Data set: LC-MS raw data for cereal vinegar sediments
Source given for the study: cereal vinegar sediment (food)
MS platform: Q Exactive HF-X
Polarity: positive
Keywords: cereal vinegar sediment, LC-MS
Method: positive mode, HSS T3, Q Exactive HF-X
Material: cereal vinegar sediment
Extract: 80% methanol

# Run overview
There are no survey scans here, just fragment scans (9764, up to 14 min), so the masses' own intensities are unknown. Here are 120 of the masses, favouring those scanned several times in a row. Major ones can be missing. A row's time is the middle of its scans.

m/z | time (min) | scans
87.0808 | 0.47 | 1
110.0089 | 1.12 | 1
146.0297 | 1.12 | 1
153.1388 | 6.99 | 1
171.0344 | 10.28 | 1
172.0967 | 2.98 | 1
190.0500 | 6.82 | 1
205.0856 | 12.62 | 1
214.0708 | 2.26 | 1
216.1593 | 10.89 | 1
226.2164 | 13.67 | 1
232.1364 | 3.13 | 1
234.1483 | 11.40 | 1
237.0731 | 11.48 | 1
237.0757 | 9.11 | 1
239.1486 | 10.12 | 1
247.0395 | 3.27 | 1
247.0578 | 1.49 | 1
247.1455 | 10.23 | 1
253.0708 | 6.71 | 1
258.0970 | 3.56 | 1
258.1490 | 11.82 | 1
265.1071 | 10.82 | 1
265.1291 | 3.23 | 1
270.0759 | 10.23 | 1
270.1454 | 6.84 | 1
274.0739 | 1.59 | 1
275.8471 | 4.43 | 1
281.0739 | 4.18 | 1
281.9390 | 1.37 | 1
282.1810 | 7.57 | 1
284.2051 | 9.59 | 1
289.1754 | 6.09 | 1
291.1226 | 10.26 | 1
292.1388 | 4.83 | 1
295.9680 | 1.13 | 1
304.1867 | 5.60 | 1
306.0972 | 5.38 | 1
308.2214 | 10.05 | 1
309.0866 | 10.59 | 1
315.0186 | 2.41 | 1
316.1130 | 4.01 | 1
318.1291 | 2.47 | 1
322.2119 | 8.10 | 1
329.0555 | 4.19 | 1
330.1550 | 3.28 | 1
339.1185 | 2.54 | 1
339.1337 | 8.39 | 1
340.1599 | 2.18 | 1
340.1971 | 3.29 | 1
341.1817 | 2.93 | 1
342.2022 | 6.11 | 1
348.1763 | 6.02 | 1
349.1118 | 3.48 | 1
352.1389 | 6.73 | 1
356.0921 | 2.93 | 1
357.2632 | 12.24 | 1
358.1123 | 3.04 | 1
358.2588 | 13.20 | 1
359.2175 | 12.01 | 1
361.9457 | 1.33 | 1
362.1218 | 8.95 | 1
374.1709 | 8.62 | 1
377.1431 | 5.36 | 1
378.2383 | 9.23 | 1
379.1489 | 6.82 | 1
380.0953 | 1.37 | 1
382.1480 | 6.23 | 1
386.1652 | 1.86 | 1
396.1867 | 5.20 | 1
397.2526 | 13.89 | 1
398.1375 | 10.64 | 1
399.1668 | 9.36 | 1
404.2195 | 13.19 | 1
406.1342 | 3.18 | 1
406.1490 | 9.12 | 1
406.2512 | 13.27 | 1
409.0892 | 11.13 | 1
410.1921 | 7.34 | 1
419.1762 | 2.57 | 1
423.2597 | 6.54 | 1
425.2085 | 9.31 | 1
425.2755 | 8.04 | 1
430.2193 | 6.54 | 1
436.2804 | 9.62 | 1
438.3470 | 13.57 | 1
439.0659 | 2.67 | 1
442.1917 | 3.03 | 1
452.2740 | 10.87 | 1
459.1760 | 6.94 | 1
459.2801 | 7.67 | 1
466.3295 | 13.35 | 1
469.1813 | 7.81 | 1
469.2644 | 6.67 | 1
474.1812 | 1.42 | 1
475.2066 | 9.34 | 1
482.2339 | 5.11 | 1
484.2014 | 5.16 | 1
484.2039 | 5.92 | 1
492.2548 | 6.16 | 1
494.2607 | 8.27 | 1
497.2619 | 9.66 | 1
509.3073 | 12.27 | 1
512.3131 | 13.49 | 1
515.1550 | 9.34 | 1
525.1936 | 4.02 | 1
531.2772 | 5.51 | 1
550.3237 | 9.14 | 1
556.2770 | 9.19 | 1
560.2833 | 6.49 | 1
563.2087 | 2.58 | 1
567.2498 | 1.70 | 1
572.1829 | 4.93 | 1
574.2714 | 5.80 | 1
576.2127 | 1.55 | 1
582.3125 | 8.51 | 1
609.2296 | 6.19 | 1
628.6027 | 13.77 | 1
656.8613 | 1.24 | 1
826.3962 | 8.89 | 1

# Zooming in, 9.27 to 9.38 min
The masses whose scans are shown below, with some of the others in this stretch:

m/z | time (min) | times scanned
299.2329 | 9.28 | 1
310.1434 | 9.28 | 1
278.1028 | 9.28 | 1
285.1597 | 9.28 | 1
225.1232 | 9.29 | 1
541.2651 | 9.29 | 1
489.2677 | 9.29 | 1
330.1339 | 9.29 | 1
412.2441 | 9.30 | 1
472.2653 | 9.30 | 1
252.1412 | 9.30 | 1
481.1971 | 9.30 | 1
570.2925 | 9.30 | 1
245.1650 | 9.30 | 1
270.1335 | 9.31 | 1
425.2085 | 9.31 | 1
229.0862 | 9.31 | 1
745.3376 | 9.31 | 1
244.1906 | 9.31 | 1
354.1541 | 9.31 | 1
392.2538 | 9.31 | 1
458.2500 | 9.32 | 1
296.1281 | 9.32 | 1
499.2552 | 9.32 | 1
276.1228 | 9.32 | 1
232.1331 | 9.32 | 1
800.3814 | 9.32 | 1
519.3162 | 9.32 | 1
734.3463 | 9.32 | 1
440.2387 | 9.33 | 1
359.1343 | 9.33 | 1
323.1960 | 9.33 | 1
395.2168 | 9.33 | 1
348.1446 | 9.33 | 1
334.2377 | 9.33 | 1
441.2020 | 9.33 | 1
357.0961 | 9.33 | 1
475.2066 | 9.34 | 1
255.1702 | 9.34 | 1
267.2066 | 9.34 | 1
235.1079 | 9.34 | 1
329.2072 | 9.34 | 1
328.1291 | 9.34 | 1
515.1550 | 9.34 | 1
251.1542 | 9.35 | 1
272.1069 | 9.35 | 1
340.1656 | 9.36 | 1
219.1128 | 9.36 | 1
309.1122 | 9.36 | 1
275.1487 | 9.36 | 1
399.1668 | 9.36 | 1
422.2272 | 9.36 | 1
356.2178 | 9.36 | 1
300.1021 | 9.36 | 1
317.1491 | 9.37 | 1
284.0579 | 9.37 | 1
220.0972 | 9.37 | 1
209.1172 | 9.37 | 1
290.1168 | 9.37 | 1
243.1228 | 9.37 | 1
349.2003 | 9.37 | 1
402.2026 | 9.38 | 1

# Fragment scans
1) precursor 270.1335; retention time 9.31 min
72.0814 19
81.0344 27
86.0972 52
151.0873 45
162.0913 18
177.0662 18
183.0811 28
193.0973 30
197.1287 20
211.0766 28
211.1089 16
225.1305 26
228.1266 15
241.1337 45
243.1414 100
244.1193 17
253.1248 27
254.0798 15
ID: Ion formula C13H20NO5+; adduct and structure open. A better scan would help confirm this. Some main peaks are unassigned, so the spectrum may be mixed.

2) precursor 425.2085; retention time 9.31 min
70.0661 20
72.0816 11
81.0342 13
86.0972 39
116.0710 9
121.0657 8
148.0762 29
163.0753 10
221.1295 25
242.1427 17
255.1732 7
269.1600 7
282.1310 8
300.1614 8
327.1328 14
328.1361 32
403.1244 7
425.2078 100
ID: Small ions: 121.0657 C8H9O+, 116.0710 C5H10NO2+, 86.0972 C5H12N+, 81.0342 C5H5O+, 72.0816 C4H10N+. No confident formula. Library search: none.

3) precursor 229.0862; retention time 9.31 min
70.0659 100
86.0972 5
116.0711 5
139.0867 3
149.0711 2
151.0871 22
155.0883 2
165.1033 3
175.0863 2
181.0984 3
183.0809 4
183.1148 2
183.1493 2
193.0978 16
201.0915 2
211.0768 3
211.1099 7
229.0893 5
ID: Small ions: 151.0871 C8H11N2O+, 70.0659 C4H8N+. No confident formula. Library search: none.

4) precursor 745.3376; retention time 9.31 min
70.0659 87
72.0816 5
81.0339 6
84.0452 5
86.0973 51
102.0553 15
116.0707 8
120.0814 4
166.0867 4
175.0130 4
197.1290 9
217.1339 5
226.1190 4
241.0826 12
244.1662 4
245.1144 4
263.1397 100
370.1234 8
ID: Small ions: 116.0707 C5H10NO2+, 102.0553 C4H8NO2+, 86.0973 C5H12N+, 84.0452 C4H6NO+, 81.0339 C5H5O+, 70.0659 C4H8N+. No confident formula. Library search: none.

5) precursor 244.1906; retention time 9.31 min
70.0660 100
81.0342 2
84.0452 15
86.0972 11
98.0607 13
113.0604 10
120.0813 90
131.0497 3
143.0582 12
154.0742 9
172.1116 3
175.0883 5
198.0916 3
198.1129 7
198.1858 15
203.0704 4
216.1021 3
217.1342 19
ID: C13H26NO3+; most likely C13H25NO3 as [M+H]+. No structure assigned.
Peak formulas, by exact mass:
198.1858 C12H24NO+
120.0813 C8H10N+
113.0604 C6H9O2+
98.0607 C5H8NO+
86.0972 C5H12N+
84.0452 C4H6NO+
70.0660 C4H8N+

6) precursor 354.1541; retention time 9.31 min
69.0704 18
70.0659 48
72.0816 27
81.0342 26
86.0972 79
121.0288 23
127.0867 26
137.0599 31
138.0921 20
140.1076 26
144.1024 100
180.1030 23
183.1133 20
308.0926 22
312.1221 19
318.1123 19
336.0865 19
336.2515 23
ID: Ion formula probably C17H24NO7+. A better scan would help confirm this.
Peak formulas, by exact mass:
318.1123 C17H18O6+•
312.1221 C15H20O7+•
180.1030 C10H14NO2+
144.1024 C7H14NO2+
140.1076 C8H14NO+
138.0921 C8H12NO+
137.0599 C8H9O2+
121.0288 C7H5O2+
86.0972 C5H12N+
81.0342 C5H5O+
72.0816 C4H10N+
70.0659 C4H8N+
69.0704 C5H9+

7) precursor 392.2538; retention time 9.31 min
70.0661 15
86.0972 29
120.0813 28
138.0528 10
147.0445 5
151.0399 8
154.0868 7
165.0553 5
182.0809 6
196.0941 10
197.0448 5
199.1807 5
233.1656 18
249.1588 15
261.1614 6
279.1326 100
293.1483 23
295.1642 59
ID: Small ions: 154.0868 C8H12NO2+, 120.0813 C8H10N+, 86.0972 C5H12N+. No confident formula. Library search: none.

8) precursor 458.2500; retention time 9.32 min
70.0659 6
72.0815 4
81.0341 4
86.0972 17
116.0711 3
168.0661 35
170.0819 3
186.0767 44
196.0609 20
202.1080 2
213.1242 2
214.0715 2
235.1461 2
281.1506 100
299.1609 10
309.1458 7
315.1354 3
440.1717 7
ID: Small ions: 168.0661 C8H10NO3+, 86.0972 C5H12N+, 70.0659 C4H8N+. No confident formula. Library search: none.

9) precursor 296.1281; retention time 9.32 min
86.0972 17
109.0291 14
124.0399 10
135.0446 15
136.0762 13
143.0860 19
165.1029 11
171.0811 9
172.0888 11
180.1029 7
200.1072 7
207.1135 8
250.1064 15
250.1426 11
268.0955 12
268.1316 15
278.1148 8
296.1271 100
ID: Small ions: 165.1029 C9H13N2O+, 143.0860 C11H11+, 136.0762 C8H10NO+, 124.0399 C6H6NO2+, 109.0291 C6H5O2+, 86.0972 C5H12N+. No confident formula. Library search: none.

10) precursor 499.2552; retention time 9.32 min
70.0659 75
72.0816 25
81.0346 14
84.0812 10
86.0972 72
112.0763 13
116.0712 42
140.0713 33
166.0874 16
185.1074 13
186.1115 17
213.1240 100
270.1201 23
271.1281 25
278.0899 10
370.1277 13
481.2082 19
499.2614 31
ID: Small ions: 166.0874 C9H12NO2+, 140.0713 C7H10NO2+, 116.0712 C5H10NO2+, 112.0763 C6H10NO+, 86.0972 C5H12N+, 84.0812 C5H10N+, 72.0816 C4H10N+, 70.0659 C4H8N+. No confident formula. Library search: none.

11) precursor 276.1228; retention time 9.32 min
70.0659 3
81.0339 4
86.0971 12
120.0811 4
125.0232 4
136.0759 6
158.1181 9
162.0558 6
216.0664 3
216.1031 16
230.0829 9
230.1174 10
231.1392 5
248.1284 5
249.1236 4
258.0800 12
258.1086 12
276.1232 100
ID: Ion formula C15H18NO4+; adduct and structure open.
Peak formulas, by exact mass:
276.1232 C15H18NO4+ precursor
248.1284 C14H18NO3+
230.0829 C13H12NO3+
216.1031 C13H14NO2+
216.0664 C12H10NO3+
162.0558 C9H8NO2+
136.0759 C8H10NO+
125.0232 C6H5O3+
120.0811 C8H10N+
86.0971 C5H12N+
81.0339 C5H5O+
70.0659 C4H8N+

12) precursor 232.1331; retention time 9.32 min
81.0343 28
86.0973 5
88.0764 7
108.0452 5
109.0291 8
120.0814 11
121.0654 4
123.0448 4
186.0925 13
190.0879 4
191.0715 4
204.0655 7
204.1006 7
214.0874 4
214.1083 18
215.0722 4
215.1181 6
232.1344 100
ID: Ion formula C14H18NO2+; adduct and structure open.
Peak formulas, by exact mass:
232.1344 C14H18NO2+ precursor
190.0879 C11H12NO2+
186.0925 C12H12NO+
123.0448 C7H7O2+
121.0654 C8H9O+
120.0814 C8H10N+
109.0291 C6H5O2+
108.0452 C6H6NO+
88.0764 C4H10NO+
86.0973 C5H12N+
81.0343 C5H5O+

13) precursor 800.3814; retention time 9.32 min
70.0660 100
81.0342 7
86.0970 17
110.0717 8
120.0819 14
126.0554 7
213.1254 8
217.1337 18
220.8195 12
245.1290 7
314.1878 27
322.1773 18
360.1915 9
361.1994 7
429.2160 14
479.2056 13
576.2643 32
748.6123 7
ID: Small ions: 126.0554 C6H8NO2+, 120.0819 C8H10N+, 110.0717 C5H8N3+, 86.0970 C5H12N+, 81.0342 C5H5O+, 70.0660 C4H8N+. No confident formula. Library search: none.

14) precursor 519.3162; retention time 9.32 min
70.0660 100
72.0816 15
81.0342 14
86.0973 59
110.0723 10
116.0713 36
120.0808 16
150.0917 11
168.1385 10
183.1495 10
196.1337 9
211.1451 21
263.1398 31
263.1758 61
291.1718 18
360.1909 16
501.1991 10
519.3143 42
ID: C27H43N4O6+; most likely C27H42N4O6 as [M+H]+. No structure assigned.
Peak formulas, by exact mass:
519.3143 C27H43N4O6+ precursor
291.1718 C16H23N2O3+
263.1758 C15H23N2O2+
263.1398 C14H19N2O3+
211.1451 C11H19N2O2+
196.1337 C11H18NO2+
183.1495 C10H19N2O+
168.1385 C10H18NO+
150.0917 C9H12NO+
120.0808 C8H10N+
116.0713 C5H10NO2+
110.0723 C5H8N3+
86.0973 C5H12N+
81.0342 C5H5O+
72.0816 C4H10N+
70.0660 C4H8N+

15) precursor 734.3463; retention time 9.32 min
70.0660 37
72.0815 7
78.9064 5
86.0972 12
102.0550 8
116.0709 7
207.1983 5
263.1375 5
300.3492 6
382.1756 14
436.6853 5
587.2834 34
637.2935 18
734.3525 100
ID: Small ions: 116.0709 C5H10NO2+, 102.0550 C4H8NO2+, 86.0972 C5H12N+, 72.0815 C4H10N+, 70.0660 C4H8N+. No confident formula. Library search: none.

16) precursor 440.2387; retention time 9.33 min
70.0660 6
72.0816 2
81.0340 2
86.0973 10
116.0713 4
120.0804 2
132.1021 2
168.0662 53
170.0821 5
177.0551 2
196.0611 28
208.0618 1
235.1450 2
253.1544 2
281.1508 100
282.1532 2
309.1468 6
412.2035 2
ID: Ion formula probably C21H34N3O7+.
Peak formulas, by exact mass:
309.1468 C15H21N2O5+
281.1508 C14H21N2O4+
196.0611 C9H10NO4+
170.0821 C8H12NO3+
168.0662 C8H10NO3+
86.0973 C5H12N+
70.0660 C4H8N+

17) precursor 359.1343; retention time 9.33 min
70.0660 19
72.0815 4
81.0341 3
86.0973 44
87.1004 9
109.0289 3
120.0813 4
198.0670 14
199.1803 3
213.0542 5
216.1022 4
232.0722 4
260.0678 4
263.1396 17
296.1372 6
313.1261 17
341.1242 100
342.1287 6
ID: Ion formula probably C17H19N4O5+.

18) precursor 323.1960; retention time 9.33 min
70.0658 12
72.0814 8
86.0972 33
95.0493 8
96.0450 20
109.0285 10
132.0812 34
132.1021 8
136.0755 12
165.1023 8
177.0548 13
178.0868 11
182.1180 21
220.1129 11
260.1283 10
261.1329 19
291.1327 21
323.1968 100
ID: Ion formula probably C17H27N2O4+.
Peak formulas, by exact mass:
323.1968 C17H27N2O4+ precursor
260.1283 C15H18NO3+
220.1129 C16H14N+
182.1180 C10H16NO2+
178.0868 C10H12NO2+
177.0548 C10H9O3+
165.1023 C9H13N2O+
136.0755 C8H10NO+
132.1021 C6H14NO2+
132.0812 C9H10N+
109.0285 C6H5O2+
96.0450 C5H6NO+
95.0493 C6H7O+
86.0972 C5H12N+
72.0814 C4H10N+
70.0658 C4H8N+

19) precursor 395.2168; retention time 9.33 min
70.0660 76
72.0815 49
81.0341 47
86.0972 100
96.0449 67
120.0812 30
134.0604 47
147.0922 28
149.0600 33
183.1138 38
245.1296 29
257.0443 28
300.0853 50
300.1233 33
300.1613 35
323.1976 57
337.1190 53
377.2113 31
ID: Ion formula probably C20H31N2O6+. This ion alone may not settle the call.
Peak formulas, by exact mass:
323.1976 C17H27N2O4+
300.1613 C18H22NO3+
300.1233 C17H18NO4+
245.1296 C14H17N2O2+
183.1138 C9H15N2O2+
149.0600 C9H9O2+
147.0922 C9H11N2+
134.0604 C8H8NO+
120.0812 C8H10N+
96.0449 C5H6NO+
86.0972 C5H12N+
81.0341 C5H5O+
72.0815 C4H10N+
70.0660 C4H8N+

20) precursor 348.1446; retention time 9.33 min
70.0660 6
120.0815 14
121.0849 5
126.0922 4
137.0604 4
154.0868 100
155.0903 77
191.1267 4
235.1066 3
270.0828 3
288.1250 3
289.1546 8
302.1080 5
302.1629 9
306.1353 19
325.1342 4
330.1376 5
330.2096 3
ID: Ion formula probably C18H22NO6+. This ion alone may not settle the call.
Peak formulas, by exact mass:
306.1353 C16H20NO5+
154.0868 C8H12NO2+
137.0604 C8H9O2+
126.0922 C7H12NO+
120.0815 C8H10N+
70.0660 C4H8N+

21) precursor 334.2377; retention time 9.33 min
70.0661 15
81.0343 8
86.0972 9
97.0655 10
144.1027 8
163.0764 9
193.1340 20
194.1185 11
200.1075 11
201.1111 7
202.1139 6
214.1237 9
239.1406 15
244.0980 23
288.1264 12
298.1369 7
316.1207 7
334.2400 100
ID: Ion formula probably C20H32NO3+.

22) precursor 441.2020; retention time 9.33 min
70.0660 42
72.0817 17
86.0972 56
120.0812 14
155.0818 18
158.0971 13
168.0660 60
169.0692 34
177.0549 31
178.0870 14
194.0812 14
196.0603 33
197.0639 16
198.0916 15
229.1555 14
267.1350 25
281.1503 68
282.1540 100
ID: Small ions: 168.0660 C8H10NO3+, 158.0971 C11H12N+, 155.0818 C7H11N2O2+, 120.0812 C8H10N+, 86.0972 C5H12N+, 70.0660 C4H8N+. No confident formula. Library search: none.

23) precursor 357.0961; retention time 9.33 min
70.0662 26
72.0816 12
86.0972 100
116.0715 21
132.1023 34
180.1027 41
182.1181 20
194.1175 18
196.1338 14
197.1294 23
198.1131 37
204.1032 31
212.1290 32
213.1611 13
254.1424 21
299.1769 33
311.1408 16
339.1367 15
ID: Small ions: 132.1023 C6H14NO2+, 116.0715 C5H10NO2+, 86.0972 C5H12N+, 72.0816 C4H10N+. No confident formula. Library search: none.

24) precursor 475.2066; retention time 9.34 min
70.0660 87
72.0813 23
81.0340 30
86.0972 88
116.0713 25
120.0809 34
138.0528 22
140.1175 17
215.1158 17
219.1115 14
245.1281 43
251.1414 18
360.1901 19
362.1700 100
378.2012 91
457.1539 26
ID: Small ions: 120.0809 C8H10N+, 116.0713 C5H10NO2+, 86.0972 C5H12N+, 81.0340 C5H5O+, 72.0813 C4H10N+, 70.0660 C4H8N+. No confident formula. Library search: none.

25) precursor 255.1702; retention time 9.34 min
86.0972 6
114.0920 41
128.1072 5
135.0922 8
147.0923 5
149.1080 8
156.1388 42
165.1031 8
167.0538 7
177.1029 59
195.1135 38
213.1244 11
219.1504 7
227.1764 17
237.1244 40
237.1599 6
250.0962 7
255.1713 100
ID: Ion formula probably C13H23N2O3+.
Peak formulas, by exact mass:
255.1713 C13H23N2O3+ precursor
237.1599 C13H21N2O2+
227.1764 C12H23N2O2+
219.1504 C13H19N2O+
213.1244 C10H17N2O3+
195.1135 C10H15N2O2+
177.1029 C10H13N2O+
165.1031 C9H13N2O+
156.1388 C9H18NO+
149.1080 C9H13N2+
135.0922 C8H11N2+
128.1072 C7H14NO+
114.0920 C6H12NO+
86.0972 C5H12N+

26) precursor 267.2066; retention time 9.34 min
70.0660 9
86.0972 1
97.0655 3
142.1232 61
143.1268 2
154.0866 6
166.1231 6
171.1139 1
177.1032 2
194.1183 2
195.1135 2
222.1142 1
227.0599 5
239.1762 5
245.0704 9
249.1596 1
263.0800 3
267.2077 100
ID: Ion formula C15H27N2O2+; adduct and structure open.
Peak formulas, by exact mass:
267.2077 C15H27N2O2+ precursor
239.1762 C13H23N2O2+
166.1231 C10H16NO+
154.0866 C8H12NO2+
142.1232 C8H16NO+
97.0655 C6H9O+
70.0660 C4H8N+

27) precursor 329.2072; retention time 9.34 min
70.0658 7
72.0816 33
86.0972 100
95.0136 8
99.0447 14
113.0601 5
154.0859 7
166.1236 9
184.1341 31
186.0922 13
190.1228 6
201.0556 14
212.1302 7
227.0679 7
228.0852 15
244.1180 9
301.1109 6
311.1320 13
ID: C16H29N2O5+; most likely C16H28N2O5 as [M+H]+. No structure assigned.
Peak formulas, by exact mass:
184.1341 C10H18NO2+
166.1236 C10H16NO+
113.0601 C6H9O2+
99.0447 C5H7O2+
95.0136 C5H3O2+
86.0972 C5H12N+
72.0816 C4H10N+
70.0658 C4H8N+

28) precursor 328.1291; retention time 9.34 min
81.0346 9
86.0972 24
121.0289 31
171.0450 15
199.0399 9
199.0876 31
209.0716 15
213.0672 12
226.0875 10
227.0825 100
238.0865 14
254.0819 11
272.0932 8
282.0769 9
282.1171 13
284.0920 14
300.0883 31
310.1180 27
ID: Ion formula probably C17H18N3O4+.
Peak formulas, by exact mass:
284.0920 C16H14NO4+
282.0769 C16H12NO4+
272.0932 C15H14NO4+
254.0819 C15H12NO3+
238.0865 C15H12NO2+
227.0825 C13H11N2O2+
226.0875 C14H12NO2+
213.0672 C12H9N2O2+
209.0716 C13H9N2O+
199.0876 C12H11N2O+
199.0399 C12H7O3+
171.0450 C11H7O2+
121.0289 C7H5O2+
86.0972 C5H12N+
81.0346 C5H5O+

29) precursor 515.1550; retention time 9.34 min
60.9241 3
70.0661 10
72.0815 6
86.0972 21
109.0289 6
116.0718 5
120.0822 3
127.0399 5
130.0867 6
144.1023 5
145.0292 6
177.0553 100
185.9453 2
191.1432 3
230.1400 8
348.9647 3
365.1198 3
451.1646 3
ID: Small ions: 130.0867 C6H12NO2+, 109.0289 C6H5O2+, 86.0972 C5H12N+, 72.0815 C4H10N+. No confident formula. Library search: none.

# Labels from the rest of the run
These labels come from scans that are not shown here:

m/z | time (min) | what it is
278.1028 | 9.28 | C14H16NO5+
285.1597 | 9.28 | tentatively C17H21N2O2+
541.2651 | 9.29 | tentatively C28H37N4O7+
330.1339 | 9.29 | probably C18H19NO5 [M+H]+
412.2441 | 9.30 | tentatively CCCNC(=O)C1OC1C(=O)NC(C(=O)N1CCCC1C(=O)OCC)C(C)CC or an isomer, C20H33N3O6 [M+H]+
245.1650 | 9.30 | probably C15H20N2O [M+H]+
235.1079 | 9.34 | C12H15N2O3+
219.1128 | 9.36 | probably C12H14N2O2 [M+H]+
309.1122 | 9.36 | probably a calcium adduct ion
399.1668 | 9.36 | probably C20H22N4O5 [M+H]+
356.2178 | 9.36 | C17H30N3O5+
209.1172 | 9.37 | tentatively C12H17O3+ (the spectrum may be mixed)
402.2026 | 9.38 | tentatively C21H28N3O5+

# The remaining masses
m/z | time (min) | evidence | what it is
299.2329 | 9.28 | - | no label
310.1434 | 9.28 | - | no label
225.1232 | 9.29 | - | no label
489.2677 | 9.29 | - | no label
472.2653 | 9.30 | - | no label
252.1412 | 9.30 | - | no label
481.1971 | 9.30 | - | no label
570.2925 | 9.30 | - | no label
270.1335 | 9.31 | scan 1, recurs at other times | probably C13H20NO5+ (the spectrum may be mixed) (perhaps background, or a peak's tail)
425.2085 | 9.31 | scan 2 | no label
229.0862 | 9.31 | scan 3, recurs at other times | no label (perhaps background, or a peak's tail)
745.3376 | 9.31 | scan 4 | no label
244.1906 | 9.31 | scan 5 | probably C13H25NO3 [M+H]+
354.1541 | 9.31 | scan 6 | tentatively C17H24NO7+
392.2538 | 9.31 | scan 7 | no label
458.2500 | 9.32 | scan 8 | no label
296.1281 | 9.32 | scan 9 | no label
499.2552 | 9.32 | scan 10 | no label
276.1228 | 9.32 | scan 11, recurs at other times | C15H18NO4+ (perhaps background, or a peak's tail)
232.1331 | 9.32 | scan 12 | C14H18NO2+
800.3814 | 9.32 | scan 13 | no label
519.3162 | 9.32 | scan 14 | probably C27H42N4O6 [M+H]+
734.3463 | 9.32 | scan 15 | no label
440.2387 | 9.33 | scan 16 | tentatively C21H34N3O7+
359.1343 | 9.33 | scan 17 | tentatively C17H19N4O5+
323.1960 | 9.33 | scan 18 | tentatively C17H27N2O4+
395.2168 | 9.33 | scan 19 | tentatively C20H31N2O6+
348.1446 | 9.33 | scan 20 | tentatively C18H22NO6+
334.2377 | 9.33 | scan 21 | tentatively C20H32NO3+
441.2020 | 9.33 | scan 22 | no label
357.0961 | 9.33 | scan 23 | no label
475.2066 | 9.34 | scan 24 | no label
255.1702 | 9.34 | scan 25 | tentatively C13H23N2O3+
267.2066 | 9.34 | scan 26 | C15H27N2O2+
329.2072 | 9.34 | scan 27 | probably C16H28N2O5 [M+H]+
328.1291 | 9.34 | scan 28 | tentatively C17H18N3O4+
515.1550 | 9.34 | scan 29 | no label
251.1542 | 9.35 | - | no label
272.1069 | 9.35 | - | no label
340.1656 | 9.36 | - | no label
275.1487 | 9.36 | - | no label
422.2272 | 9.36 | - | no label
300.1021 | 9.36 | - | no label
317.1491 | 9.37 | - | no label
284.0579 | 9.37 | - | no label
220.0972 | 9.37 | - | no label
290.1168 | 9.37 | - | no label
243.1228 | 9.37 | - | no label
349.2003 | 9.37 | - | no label